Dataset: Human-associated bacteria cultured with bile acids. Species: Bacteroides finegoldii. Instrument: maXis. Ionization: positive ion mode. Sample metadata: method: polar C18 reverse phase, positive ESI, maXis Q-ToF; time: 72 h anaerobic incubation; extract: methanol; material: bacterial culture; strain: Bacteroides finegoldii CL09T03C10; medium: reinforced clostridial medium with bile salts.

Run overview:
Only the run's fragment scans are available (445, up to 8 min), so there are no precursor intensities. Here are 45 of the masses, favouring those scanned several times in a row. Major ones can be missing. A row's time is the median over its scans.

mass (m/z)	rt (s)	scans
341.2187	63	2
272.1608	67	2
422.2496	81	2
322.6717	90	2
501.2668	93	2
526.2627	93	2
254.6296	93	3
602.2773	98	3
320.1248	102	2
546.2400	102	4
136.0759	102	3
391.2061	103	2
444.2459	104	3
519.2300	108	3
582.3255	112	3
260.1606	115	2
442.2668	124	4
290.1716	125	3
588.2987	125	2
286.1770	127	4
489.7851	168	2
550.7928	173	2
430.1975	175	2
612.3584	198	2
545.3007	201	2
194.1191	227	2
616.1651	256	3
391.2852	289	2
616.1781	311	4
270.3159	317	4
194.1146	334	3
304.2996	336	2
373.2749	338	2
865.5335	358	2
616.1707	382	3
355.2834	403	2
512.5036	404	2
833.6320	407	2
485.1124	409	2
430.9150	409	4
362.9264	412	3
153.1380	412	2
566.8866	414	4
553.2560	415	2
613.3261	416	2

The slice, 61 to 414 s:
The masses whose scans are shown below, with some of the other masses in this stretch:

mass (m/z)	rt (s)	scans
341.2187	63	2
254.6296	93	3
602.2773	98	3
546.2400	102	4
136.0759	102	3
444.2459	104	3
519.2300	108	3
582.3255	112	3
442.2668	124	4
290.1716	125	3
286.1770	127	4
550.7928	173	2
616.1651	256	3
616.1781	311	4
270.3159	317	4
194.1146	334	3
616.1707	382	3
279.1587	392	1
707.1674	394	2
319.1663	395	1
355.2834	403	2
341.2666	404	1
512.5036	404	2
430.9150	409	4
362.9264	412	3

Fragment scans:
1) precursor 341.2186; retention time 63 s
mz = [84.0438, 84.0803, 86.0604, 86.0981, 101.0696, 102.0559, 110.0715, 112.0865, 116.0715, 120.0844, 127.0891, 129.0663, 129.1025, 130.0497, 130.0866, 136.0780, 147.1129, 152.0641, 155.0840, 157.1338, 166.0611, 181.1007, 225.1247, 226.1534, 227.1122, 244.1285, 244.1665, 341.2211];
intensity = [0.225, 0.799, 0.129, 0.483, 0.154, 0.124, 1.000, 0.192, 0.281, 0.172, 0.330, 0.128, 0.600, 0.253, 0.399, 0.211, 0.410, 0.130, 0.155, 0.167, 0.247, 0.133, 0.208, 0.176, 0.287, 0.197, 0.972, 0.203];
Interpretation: Ion C16H29N4O4+, likely [M+H]+ of C16H28N4O4; structure open. Confidence 0.93.
Ranked candidates for C16H28N4O4 [M+H]+: prolylprolyllysine, NCCCCC(NC(=O)C1CCCN1C(=O)C1CCCN1)C(=O)O, p=23% | not listed, p=77%
Peak assignments: m/z 84.0438 C4H6NO+ | m/z 84.0803 C5H10N+ | m/z 86.0604 C4H8NO+ | m/z 110.0715 C5H8N3+ | m/z 112.0865 C5H10N3+ | m/z 116.0715 C5H10NO2+ | m/z 129.0663 C5H9N2O2+ | m/z 129.1025 C6H13N2O+ | m/z 130.0497 C5H8NO3+ | m/z 130.0866 C6H12NO2+ | m/z 147.1129 C6H15N2O2+ | m/z 157.1338 C8H17N2O+ | m/z 166.0611 C7H8N3O2+ | m/z 181.1007 C14H13+ | m/z 225.1247 C11H17N2O3+ | m/z 244.1285 C10H18N3O4+ | m/z 244.1665 C11H22N3O3+ | m/z 341.2211 C16H29N4O4+ (precursor)

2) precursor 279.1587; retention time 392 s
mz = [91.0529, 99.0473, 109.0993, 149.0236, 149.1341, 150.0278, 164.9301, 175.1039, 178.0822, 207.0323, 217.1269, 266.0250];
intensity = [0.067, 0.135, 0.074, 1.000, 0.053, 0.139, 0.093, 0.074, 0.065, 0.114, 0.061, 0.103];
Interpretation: Ion C16H23O4+, likely [M+H]+ of C16H22O4; structure open. Confidence 0.89. Likely class: Benzene and substituted derivatives.
Ranked candidates for C16H22O4 [M+H]+: Dibutyl phthalate, CCCCOC(=O)c1ccccc1C(=O)OCCCC, p=11% | Diisobutyl phthalate, CC(C)COC(=O)c1ccccc1C(=O)OCC(C)C, p=5% | Octyl hydrogen phthalate, CCCCCCCCOC(=O)c1ccccc1C(=O)O, p=3% | not listed, p=81%
Peak assignments: m/z 149.0236 C8H5O3+

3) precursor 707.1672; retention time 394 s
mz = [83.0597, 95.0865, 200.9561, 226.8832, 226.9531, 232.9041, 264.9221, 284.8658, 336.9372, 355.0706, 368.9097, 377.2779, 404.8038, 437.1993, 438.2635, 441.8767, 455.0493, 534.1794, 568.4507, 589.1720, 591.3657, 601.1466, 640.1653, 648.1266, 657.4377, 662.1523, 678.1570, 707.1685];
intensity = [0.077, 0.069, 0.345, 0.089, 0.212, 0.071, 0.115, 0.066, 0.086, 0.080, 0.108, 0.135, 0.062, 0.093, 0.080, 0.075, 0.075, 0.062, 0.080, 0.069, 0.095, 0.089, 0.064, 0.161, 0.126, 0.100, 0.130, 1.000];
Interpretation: By mass alone: 95.0865 C7H11+, 83.0597 C4H7N2+.

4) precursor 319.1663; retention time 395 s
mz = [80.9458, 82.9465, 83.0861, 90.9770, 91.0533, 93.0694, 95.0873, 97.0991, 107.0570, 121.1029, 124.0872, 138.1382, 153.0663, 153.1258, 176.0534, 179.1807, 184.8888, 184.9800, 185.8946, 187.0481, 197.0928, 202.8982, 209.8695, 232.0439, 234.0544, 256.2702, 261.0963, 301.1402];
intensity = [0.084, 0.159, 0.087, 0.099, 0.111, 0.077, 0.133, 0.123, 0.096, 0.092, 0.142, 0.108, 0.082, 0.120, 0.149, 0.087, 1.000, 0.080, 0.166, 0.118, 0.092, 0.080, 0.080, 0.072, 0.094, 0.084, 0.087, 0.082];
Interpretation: By mass alone: 93.0694 C7H9+, 91.0533 C7H7+, 83.0861 C6H11+.

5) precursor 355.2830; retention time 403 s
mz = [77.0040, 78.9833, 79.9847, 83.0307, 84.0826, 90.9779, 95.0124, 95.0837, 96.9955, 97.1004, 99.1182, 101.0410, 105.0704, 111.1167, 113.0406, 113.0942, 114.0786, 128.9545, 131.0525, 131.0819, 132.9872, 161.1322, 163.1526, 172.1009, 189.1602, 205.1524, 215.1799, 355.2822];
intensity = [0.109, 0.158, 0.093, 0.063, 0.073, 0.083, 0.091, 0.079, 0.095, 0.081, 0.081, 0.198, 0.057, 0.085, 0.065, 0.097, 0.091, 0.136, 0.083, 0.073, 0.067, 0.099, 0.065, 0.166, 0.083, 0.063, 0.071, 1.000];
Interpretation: By mass alone: 111.1167 C8H15+, 105.0704 C8H9+, 97.1004 C7H13+, 95.0124 C5H3O2+.

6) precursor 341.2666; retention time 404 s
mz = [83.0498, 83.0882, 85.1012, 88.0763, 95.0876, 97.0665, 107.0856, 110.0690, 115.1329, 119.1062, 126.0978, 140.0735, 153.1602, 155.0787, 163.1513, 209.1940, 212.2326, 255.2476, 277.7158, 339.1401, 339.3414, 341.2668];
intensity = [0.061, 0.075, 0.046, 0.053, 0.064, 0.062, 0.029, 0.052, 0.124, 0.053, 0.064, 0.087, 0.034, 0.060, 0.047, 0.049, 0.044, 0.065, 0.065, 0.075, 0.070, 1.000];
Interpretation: Tentative composition C20H37O4+. A better scan would help confirm this.

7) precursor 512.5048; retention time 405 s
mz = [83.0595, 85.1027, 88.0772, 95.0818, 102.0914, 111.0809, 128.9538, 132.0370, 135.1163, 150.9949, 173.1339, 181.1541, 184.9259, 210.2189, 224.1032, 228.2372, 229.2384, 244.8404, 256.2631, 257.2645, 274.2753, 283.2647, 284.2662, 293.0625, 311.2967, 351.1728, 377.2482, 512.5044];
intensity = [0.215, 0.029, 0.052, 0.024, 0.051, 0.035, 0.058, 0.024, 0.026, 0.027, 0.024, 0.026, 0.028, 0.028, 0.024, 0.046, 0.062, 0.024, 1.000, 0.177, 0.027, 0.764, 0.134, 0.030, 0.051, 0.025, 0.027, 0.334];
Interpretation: Composition C32H66NO3+; not identified further. A better scan would help confirm this. Confidence 0.94.
Peak assignments: m/z 102.0914 C5H12NO+ | m/z 256.2631 C16H34NO+ | m/z 283.2647 C18H35O2+ | m/z 512.5044 C32H66NO3+ (precursor)

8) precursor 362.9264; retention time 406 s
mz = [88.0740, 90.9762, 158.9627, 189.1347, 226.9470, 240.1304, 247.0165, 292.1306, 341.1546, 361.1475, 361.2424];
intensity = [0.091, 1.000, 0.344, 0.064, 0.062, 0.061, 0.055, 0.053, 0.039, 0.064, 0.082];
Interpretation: Reads as salt cluster ion. Confidence 0.80.

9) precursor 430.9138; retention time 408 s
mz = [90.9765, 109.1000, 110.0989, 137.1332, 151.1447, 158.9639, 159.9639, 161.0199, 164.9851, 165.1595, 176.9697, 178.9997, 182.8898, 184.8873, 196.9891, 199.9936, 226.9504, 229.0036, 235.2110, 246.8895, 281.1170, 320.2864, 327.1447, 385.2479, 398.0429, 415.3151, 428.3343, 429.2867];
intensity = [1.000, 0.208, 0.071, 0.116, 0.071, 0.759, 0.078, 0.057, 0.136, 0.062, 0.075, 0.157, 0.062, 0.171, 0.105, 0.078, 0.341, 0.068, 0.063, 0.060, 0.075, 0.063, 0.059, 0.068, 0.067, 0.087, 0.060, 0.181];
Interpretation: Reads as salt cluster ion. A better scan would help confirm this. Confidence 0.76.

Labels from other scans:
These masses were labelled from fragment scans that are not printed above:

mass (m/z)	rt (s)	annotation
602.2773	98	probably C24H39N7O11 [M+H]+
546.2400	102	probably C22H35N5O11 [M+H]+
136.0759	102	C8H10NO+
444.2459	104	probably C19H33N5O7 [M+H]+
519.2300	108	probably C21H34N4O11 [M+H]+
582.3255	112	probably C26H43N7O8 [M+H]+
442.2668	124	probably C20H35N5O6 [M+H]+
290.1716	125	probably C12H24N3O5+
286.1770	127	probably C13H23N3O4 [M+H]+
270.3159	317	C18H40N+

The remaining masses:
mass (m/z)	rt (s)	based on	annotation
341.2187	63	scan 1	probably C16H28N4O4 [M+H]+
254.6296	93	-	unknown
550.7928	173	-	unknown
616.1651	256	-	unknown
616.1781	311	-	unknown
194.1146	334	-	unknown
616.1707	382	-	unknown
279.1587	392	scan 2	probably C16H22O4 [M+H]+
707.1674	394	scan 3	unknown
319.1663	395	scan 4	unknown
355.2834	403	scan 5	unknown
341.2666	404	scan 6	tentatively C20H37O4+
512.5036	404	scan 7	probably C32H66NO3+
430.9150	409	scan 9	probably a salt cluster ion
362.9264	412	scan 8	probably a salt cluster ion